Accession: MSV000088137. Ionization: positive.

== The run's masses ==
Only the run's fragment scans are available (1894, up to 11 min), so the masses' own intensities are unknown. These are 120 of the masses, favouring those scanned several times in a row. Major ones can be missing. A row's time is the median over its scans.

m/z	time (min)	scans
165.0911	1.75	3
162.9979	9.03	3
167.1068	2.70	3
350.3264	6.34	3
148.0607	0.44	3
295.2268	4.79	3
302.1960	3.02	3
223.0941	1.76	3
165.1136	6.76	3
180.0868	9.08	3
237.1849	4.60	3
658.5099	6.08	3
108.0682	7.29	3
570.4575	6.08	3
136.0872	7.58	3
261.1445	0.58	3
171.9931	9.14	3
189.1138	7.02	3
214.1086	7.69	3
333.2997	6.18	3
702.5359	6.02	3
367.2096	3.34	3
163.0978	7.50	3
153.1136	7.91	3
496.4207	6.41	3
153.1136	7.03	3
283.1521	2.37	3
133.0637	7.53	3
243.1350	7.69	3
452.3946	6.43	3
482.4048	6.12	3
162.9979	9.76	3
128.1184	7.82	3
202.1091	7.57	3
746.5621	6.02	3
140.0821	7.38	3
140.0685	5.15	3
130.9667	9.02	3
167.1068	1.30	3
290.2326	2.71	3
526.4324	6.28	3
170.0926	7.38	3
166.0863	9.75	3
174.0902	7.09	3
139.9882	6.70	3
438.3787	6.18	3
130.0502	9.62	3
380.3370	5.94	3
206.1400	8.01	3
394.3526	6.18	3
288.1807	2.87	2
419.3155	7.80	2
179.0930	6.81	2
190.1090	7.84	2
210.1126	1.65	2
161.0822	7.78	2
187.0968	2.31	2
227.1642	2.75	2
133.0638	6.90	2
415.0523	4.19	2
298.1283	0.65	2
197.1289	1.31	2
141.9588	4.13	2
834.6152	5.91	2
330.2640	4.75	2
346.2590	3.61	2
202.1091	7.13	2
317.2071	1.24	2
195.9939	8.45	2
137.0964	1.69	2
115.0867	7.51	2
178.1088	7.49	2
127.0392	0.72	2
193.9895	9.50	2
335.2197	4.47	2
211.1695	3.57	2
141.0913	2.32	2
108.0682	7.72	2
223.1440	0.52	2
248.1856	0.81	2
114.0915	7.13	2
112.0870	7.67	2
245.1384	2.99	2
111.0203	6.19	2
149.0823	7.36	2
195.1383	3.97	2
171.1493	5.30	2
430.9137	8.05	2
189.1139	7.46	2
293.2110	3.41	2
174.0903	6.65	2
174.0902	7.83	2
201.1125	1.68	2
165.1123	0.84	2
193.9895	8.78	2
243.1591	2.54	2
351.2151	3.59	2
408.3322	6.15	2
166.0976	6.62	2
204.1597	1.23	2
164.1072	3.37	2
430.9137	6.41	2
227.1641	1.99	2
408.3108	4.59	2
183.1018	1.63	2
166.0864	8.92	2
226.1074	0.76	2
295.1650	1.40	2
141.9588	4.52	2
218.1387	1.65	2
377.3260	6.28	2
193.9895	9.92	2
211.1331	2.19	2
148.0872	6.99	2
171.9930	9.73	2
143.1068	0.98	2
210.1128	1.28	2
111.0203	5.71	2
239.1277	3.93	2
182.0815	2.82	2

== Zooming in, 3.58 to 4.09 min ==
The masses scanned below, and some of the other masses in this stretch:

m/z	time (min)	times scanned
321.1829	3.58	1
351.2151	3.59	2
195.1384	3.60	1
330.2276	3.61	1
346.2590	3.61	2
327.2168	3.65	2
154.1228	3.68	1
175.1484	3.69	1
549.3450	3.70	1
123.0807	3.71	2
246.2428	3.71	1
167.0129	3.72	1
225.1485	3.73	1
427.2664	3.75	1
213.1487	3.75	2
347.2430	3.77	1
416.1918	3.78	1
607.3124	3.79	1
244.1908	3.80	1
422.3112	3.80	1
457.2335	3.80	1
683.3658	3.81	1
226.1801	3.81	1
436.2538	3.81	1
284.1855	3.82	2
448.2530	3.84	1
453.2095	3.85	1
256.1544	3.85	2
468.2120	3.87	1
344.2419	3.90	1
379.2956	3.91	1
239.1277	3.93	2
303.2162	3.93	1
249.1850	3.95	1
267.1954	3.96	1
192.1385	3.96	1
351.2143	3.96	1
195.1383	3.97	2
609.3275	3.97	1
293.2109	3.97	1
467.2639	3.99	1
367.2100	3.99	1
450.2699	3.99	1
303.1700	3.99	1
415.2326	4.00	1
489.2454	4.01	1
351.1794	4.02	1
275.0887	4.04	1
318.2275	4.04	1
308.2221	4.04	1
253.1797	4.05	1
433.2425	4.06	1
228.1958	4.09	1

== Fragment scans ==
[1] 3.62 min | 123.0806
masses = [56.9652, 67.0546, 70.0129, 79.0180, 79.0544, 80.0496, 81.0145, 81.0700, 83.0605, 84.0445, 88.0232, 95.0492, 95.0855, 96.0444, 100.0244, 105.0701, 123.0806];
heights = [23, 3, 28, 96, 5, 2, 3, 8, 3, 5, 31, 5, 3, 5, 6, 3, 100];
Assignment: Ion C8H11O+, likely [M+H]+ of C8H10O; structure open.
Fragment ions: 123.0806: C8H11O+ precursor; 95.0492: C6H7O+ (loss of C2H4); 81.0700: C6H9+ (loss of C2H2O); 79.0544: C6H7+ (loss of C2H4O); 79.0180: C5H3O+ (loss of C3H8)

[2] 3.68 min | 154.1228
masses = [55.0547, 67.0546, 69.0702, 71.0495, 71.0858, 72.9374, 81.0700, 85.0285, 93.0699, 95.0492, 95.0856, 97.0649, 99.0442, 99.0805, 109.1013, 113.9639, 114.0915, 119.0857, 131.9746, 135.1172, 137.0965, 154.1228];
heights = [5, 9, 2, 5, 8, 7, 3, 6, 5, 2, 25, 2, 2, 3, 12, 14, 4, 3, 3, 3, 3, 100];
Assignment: Composition C9H16NO+; not identified further. This ion alone may not settle the call.
Fragment ions: 154.1228: C9H16NO+ precursor; 137.0965: C9H13O+ (loss of NH3); 119.0857: C9H11+ (loss of H2O + NH3); 109.1013: C8H13+ (loss of CH3NO); 99.0805: C6H11O+ (loss of C3H5N); 97.0649: C6H9O+ (loss of C3H7N); 95.0856: C7H11+ (loss of C2H5NO); 95.0492: C6H7O+ (loss of C3H9N); 93.0699: C7H9+ (loss of C2H7NO); 81.0700: C6H9+ (loss of C3H7NO); 71.0858: C5H11+ (loss of C4H5NO); 71.0495: C4H7O+ (loss of C5H9N); 69.0702: C5H9+ (loss of C4H7NO); 67.0546: C5H7+ (loss of C4H9NO); 55.0547: C4H7+ (loss of C5H9NO)

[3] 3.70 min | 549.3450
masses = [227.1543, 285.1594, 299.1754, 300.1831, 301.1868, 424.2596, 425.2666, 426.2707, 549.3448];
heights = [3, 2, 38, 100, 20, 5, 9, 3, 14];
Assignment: Ion C32H45N4O4+, likely [M+H]+ of C32H44N4O4; structure open. A better scan would help confirm this.
Fragment ions: 549.3448: C32H45N4O4+ precursor; 424.2596: C25H34N3O3+; 300.1831: C18H24N2O2+•; 299.1754: C18H23N2O2+

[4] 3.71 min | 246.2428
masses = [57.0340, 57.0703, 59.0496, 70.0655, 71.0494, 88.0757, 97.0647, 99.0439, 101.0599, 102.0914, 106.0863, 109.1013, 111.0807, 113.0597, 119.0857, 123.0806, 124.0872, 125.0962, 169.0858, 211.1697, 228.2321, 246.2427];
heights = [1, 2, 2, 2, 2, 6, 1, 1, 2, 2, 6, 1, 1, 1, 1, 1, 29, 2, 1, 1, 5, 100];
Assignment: Composition C14H32NO2+; not identified further.

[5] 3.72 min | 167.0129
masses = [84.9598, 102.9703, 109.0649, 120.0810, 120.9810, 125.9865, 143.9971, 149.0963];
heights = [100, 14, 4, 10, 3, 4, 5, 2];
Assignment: Probably not a sample metabolite as such: calcium adduct ion, CaC5H7N2O2+.

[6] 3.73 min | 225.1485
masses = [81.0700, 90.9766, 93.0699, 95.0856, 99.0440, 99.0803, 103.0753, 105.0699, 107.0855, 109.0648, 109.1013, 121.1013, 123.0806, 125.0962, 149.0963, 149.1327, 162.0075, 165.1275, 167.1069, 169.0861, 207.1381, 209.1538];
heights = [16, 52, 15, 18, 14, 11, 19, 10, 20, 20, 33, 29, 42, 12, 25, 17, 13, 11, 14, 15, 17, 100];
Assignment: Ion C13H21O3+, likely [M+H]+ of C13H20O3; structure open.
Fragment ions: 207.1381: C13H19O2+ (loss of H2O); 169.0861: C9H13O3+ (loss of C4H8); 167.1069: C10H15O2+ (loss of C3H6O); 165.1275: C11H17O+ (loss of C2H4O2); 149.1327: C11H17+ (loss of C2H4O3); 149.0963: C10H13O+ (loss of C3H8O2); 125.0962: C8H13O+; 123.0806: C8H11O+; 121.1013: C9H13+; 109.1013: C8H13+; 109.0648: C7H9O+; 107.0855: C8H11+; 105.0699: C8H9+; 103.0753: C5H11O2+; 99.0803: C6H11O+; 99.0440: C5H7O2+; 95.0856: C7H11+; 93.0699: C7H9+; 81.0700: C6H9+

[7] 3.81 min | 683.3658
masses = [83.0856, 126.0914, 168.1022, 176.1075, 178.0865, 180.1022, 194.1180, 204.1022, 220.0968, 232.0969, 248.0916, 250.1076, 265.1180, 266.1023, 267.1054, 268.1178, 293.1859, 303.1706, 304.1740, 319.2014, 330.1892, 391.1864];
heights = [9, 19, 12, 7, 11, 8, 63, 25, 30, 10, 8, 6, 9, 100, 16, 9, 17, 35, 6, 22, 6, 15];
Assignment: Small ions: 168.1022 C9H14NO2+, 126.0914 C7H12NO+, 83.0856 C6H11+.

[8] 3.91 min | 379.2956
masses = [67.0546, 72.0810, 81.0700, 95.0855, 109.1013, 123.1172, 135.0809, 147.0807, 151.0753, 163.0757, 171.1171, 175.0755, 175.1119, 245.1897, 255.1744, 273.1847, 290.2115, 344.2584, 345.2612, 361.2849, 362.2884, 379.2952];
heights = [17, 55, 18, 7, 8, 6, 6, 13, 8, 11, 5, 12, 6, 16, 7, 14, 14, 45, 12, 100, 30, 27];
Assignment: Ion C22H39N2O3+, likely [M+H]+ of C22H38N2O3; structure open.
Fragment ions: 379.2952: C22H39N2O3+ precursor; 361.2849: C22H37N2O2+ (loss of H2O); 344.2584: C22H34NO2+ (loss of H2O + NH3); 290.2115: C18H28NO2+ (loss of C4H11NO); 245.1897: C17H25O+; 175.1119: C12H15O+; 175.0755: C11H11O2+; 171.1171: C13H15+; 163.0757: C10H11O2+; 151.0753: C9H11O2+; 147.0807: C10H11O+; 135.0809: C9H11O+; 123.1172: C9H15+; 109.1013: C8H13+; 95.0855: C7H11+; 81.0700: C6H9+; 72.0810: C4H10N+; 67.0546: C5H7+

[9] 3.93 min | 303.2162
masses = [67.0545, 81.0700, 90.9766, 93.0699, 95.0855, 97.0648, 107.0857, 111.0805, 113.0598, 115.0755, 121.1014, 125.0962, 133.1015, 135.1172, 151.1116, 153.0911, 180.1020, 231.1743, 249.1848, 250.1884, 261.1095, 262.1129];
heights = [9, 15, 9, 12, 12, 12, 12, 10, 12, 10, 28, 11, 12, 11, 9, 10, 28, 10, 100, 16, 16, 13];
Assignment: Ion C16H31O5+, likely [M+H]+ of C16H30O5; structure open.
Fragment ions: 249.1848: C16H25O2+ (loss of 3 H2O); 231.1743: C16H23O+; 153.0911: C9H13O2+; 151.1116: C10H15O+; 135.1172: C10H15+; 133.1015: C10H13+; 125.0962: C8H13O+; 121.1014: C9H13+; 115.0755: C6H11O2+; 113.0598: C6H9O2+; 111.0805: C7H11O+; 107.0857: C8H11+; 97.0648: C6H9O+; 95.0855: C7H11+; 93.0699: C7H9+; 81.0700: C6H9+; 67.0545: C5H7+

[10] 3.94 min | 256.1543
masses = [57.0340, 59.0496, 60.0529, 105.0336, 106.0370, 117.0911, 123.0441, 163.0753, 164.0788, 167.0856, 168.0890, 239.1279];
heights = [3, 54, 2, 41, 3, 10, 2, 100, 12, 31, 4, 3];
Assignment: Composition C13H22NO4+; not identified further. Likely class: Benzene and substituted derivatives.
Fragment ions: 167.0856: C13H11+; 163.0753: C10H11O2+; 117.0911: C6H13O2+; 105.0336: C7H5O+; 59.0496: C3H7O+

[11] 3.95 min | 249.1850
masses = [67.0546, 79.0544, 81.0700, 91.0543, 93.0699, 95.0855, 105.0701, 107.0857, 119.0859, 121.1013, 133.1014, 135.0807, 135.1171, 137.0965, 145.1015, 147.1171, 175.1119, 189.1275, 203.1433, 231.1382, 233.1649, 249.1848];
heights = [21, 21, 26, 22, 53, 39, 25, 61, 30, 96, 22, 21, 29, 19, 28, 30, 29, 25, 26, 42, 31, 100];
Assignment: Formula only (level 4): ion C16H25O2+; adduct uncertain.
Fragment ions: 249.1848: C16H25O2+ precursor; 203.1433: C14H19O+ (loss of C2H6O); 189.1275: C13H17O+ (loss of C3H8O); 175.1119: C12H15O+ (loss of C4H10O); 147.1171: C11H15+; 145.1015: C11H13+; 137.0965: C9H13O+; 135.1171: C10H15+; 135.0807: C9H11O+; 133.1014: C10H13+; 121.1013: C9H13+; 119.0859: C9H11+; 107.0857: C8H11+; 105.0701: C8H9+; 95.0855: C7H11+; 93.0699: C7H9+; 91.0543: C7H7+; 81.0700: C6H9+; 79.0544: C6H7+; 67.0546: C5H7+

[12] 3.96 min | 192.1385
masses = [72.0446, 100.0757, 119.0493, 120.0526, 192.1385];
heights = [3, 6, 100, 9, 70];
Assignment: DEET, C12H17NO, [M+H]+, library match (level 2). SMILES CCN(CC)C(=O)c1cccc(C)c1.
Fragment ions: 192.1385: C12H18NO+ precursor; 119.0493: C8H7O+ (*C(=O)c1cccc(C)c1); 100.0757: C5H10NO+ (*C(=O)N(CC)CC); 72.0446: C3H6NO+

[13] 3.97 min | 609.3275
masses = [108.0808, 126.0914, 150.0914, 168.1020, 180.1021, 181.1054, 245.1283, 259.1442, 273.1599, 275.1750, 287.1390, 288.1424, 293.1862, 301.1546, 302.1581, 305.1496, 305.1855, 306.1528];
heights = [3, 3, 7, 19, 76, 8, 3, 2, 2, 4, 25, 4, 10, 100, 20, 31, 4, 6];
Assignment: Composition C33H45N4O7+; not identified further.
Fragment ions: 305.1855: C17H25N2O3+; 305.1496: C16H21N2O4+; 301.1546: C17H21N2O3+; 293.1862: C16H25N2O3+; 287.1390: C16H19N2O3+; 180.1021: C10H14NO2+; 168.1020: C9H14NO2+; 150.0914: C9H12NO+

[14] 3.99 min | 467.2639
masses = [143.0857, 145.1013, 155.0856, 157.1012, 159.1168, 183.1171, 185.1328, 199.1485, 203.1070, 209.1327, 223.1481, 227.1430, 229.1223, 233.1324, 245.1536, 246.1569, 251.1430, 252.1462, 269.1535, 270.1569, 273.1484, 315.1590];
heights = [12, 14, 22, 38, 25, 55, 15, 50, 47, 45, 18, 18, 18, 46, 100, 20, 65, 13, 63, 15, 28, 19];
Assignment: Ion C25H39O8+, likely [M+H]+ of C25H38O8; structure open.
Fragment ions: 273.1484: C17H21O3+; 251.1430: C18H19O+; 245.1536: C16H21O2+; 233.1324: C18H17+; 229.1223: C15H17O2+; 227.1430: C16H19O+; 223.1481: C17H19+; 209.1327: C16H17+; 203.1070: C13H15O2+; 199.1485: C15H19+; 185.1328: C14H17+; 183.1171: C14H15+; 159.1168: C12H15+; 157.1012: C12H13+; 155.0856: C12H11+; 145.1013: C11H13+; 143.0857: C11H11+

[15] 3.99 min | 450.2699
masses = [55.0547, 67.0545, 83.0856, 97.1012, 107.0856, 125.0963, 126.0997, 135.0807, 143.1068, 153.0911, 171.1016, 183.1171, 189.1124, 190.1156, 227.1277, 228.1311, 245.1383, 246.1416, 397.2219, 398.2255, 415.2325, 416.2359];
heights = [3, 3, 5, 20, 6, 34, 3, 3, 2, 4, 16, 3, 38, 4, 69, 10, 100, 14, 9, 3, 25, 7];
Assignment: Ion formula probably C21H40NO9+.
Fragment ions: 415.2325: C21H35O8+ (loss of H2O + NH3); 397.2219: C21H33O7+ (loss of 2 H2O + NH3); 245.1383: C12H21O5+; 227.1277: C12H19O4+; 189.1124: C9H17O4+; 171.1016: C9H15O3+; 125.0963: C8H13O+; 107.0856: C8H11+; 97.1012: C7H13+; 83.0856: C6H11+

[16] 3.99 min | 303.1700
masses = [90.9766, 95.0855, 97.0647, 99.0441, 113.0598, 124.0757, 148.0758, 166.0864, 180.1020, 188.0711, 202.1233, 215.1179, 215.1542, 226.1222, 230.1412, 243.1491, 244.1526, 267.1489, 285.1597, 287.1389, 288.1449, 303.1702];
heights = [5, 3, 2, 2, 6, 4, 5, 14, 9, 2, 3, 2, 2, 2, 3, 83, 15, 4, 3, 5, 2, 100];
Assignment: Ion C17H23N2O3+, likely [M+H]+ of C17H22N2O3; structure open.
Fragment ions: 303.1702: C17H23N2O3+ precursor; 287.1389: C16H19N2O3+ (loss of CH4); 267.1489: C17H19N2O+ (loss of 2 H2O); 243.1491: C15H19N2O+ (loss of C2H4O2); 180.1020: C10H14NO2+; 166.0864: C9H12NO2+; 148.0758: C9H10NO+; 124.0757: C7H10NO+; 113.0598: C6H9O2+
Structure candidates for C17H22N2O3 [M+H]+, most likely first: CCC1=C(C)C(=O)NC1=Cc1[nH]c(C)c(CCC(=O)O)c1C (15%); something else (85%)

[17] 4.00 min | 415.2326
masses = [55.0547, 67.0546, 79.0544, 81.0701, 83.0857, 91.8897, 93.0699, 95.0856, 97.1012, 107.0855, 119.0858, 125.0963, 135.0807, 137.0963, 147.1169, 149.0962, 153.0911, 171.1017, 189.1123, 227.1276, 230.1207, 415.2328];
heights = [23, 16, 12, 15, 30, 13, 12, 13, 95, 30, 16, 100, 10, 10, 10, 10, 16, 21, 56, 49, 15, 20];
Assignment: Composition C21H35O8+; not identified further.
Fragment ions: 415.2328: C21H35O8+ precursor; 227.1276: C12H19O4+; 189.1123: C9H17O4+; 171.1017: C9H15O3+; 153.0911: C9H13O2+; 149.0962: C10H13O+; 147.1169: C11H15+; 137.0963: C9H13O+; 135.0807: C9H11O+; 125.0963: C8H13O+; 119.0858: C9H11+; 107.0855: C8H11+; 97.1012: C7H13+; 95.0856: C7H11+; 93.0699: C7H9+; 83.0857: C6H11+; 81.0701: C6H9+; 79.0544: C6H7+; 67.0546: C5H7+; 55.0547: C4H7+

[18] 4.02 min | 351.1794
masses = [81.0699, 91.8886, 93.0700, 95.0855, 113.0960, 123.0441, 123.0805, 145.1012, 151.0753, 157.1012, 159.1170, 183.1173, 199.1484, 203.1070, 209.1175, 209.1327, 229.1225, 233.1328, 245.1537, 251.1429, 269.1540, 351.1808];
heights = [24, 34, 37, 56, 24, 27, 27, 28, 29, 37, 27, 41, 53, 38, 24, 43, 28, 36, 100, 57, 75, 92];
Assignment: Ion C19H27O6+, likely [M+H]+ of C19H26O6; structure open.
Fragment ions: 351.1808: C19H27O6+ precursor; 269.1540: C18H21O2+; 251.1429: C18H19O+; 245.1537: C16H21O2+; 233.1328: C18H17+; 229.1225: C15H17O2+; 209.1327: C16H17+; 209.1175: C12H17O3+; 203.1070: C13H15O2+; 199.1484: C15H19+; 183.1173: C14H15+; 159.1170: C12H15+; 157.1012: C12H13+; 151.0753: C9H11O2+; 145.1012: C11H13+; 123.0805: C8H11O+; 123.0441: C7H7O2+; 113.0960: C7H13O+; 95.0855: C7H11+; 93.0700: C7H9+; 81.0699: C6H9+

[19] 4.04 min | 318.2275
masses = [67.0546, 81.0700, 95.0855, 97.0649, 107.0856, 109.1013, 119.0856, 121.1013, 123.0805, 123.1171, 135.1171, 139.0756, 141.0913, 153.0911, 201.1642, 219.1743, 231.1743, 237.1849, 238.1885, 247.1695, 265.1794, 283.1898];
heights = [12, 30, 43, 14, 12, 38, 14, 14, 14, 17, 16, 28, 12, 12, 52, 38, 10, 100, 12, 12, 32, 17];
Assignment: Ion C16H32NO5+, likely [M+NH4]+ of C16H28O5; structure open.
Fragment ions: 283.1898: C16H27O4+ (loss of H2O + NH3); 265.1794: C16H25O3+ (loss of 2 H2O + NH3); 247.1695: C16H23O2+; 237.1849: C15H25O2+; 219.1743: C15H23O+; 201.1642: C15H21+; 153.0911: C9H13O2+; 141.0913: C8H13O2+; 139.0756: C8H11O2+; 135.1171: C10H15+; 123.1171: C9H15+; 123.0805: C8H11O+; 121.1013: C9H13+; 119.0856: C9H11+; 109.1013: C8H13+; 107.0856: C8H11+; 97.0649: C6H9O+; 95.0855: C7H11+; 81.0700: C6H9+; 67.0546: C5H7+

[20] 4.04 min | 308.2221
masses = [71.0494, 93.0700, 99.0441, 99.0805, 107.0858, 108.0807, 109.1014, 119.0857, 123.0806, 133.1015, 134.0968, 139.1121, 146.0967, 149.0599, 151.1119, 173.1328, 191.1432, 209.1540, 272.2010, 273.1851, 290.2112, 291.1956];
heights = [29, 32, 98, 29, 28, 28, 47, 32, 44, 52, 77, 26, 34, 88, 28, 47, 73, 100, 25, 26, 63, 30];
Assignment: Composition C18H30NO3+; not identified further.
Fragment ions: 291.1956: C18H27O3+ (loss of NH3); 290.2112: C18H28NO2+ (loss of H2O); 273.1851: C18H25O2+ (loss of H2O + NH3); 272.2010: C18H26NO+ (loss of 2 H2O); 209.1540: C13H21O2+ (loss of C5H9NO); 191.1432: C13H19O+; 173.1328: C13H17+; 151.1119: C10H15O+; 149.0599: C9H9O2+; 146.0967: C10H12N+; 139.1121: C9H15O+; 134.0968: C9H12N+; 133.1015: C10H13+; 123.0806: C8H11O+; 119.0857: C9H11+; 109.1014: C8H13+; 108.0807: C7H10N+; 107.0858: C8H11+; 99.0805: C6H11O+; 99.0441: C5H7O2+; 93.0700: C7H9+; 71.0494: C4H7O+

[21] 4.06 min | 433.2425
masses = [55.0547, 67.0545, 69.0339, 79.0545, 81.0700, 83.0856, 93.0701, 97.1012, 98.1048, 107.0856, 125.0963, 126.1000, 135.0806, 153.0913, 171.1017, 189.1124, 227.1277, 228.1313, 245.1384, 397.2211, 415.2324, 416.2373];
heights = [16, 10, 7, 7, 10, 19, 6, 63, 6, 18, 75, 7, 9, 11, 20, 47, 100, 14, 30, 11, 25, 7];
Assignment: Ion formula probably C21H37O9+.
Fragment ions: 415.2324: C21H35O8+ (loss of H2O); 397.2211: C21H33O7+ (loss of 2 H2O); 245.1384: C12H21O5+; 227.1277: C12H19O4+; 189.1124: C9H17O4+; 171.1017: C9H15O3+; 153.0913: C9H13O2+; 135.0806: C9H11O+; 125.0963: C8H13O+; 107.0856: C8H11+; 97.1012: C7H13+; 93.0701: C7H9+; 83.0856: C6H11+; 81.0700: C6H9+; 79.0545: C6H7+; 69.0339: C4H5O+; 67.0545: C5H7+; 55.0547: C4H7+

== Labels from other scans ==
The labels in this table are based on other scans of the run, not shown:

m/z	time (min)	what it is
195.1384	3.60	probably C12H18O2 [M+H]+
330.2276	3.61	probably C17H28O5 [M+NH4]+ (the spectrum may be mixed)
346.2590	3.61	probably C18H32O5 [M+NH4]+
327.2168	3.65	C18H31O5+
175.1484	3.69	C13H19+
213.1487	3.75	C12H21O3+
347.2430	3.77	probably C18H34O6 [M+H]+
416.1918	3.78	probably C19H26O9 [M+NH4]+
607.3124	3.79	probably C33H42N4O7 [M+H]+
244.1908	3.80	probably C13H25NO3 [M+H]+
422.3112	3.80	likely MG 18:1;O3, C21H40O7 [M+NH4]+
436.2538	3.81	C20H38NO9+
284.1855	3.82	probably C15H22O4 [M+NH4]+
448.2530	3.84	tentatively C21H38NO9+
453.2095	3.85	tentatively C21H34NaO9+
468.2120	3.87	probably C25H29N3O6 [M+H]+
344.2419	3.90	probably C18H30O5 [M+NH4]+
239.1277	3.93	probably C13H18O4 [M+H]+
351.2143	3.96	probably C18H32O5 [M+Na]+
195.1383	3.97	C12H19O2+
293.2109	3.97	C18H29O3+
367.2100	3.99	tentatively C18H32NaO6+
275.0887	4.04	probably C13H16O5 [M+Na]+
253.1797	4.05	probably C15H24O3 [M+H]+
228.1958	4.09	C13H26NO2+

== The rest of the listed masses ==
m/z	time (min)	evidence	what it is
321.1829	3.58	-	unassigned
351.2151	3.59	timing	probably [M+Na]+ of the molecule that gives 346.2590 (C18H32O5)
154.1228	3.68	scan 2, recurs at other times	probably C9H16NO+ (perhaps background, or a peak's tail)
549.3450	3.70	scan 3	probably C32H44N4O4 [M+H]+
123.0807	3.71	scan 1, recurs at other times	probably C8H10O [M+H]+ (perhaps background, or a peak's tail)
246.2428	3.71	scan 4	probably C14H32NO2+
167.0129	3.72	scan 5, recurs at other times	probably a calcium adduct ion (perhaps background, or a peak's tail)
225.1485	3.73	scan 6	probably C13H20O3 [M+H]+
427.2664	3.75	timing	probably [M+Na]+ of the molecule that gives 422.3112 (likely MG 18:1;O3)
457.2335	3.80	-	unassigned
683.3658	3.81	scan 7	unassigned
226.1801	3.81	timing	probably [M+H-H2O]+ of the molecule that gives 244.1908 (C13H25NO3)
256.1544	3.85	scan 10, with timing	probably [M+NH4]+ of the molecule that gives 239.1277 (C13H18O4)
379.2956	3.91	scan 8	probably C22H38N2O3 [M+H]+
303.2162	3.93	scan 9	probably C16H30O5 [M+H]+
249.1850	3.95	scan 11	C16H25O2+
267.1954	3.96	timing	probably [M+H-2H2O]+ of the molecule that gives 303.2162 (C16H30O5)
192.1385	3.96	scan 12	putatively DEET, C12H17NO [M+H]+
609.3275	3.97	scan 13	C33H45N4O7+
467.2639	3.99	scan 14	probably C25H38O8 [M+H]+
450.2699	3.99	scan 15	tentatively C21H40NO9+
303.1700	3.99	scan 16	probably C17H22N2O3 [M+H]+
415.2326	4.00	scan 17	C21H35O8+
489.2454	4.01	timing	probably [M+Na]+ of the molecule that gives 467.2639 (C25H38O8)
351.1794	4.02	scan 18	probably C19H26O6 [M+H]+
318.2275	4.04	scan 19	probably C16H28O5 [M+NH4]+
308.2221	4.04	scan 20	C18H30NO3+
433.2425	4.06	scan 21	tentatively C21H37O9+

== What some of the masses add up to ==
- At 3.61 min, 2 masses probably come from one molecule, C18H32O5: 346.2590 [M+NH4]+ and 351.2151 [M+Na]+.
- At 3.80 min, 2 masses probably come from one molecule, C13H25NO3: 244.1908 [M+H]+ and 226.1801 [M+H-H2O]+.
- At 3.80 min, 2 masses probably come from one molecule, likely MG 18:1;O3 (C21H40O7): 422.3112 [M+NH4]+ and 427.2664 [M+Na]+.
- At 3.93 min, 2 masses probably come from one molecule, C13H18O4: 239.1277 [M+H]+ and 256.1544 [M+NH4]+.
- At 3.93 min, 2 masses probably come from one molecule, C16H30O5: 303.2162 [M+H]+ and 267.1954 [M+H-2H2O]+.
- At 3.99 min, 2 masses probably come from one molecule, C25H38O8: 467.2639 [M+H]+ and 489.2454 [M+Na]+.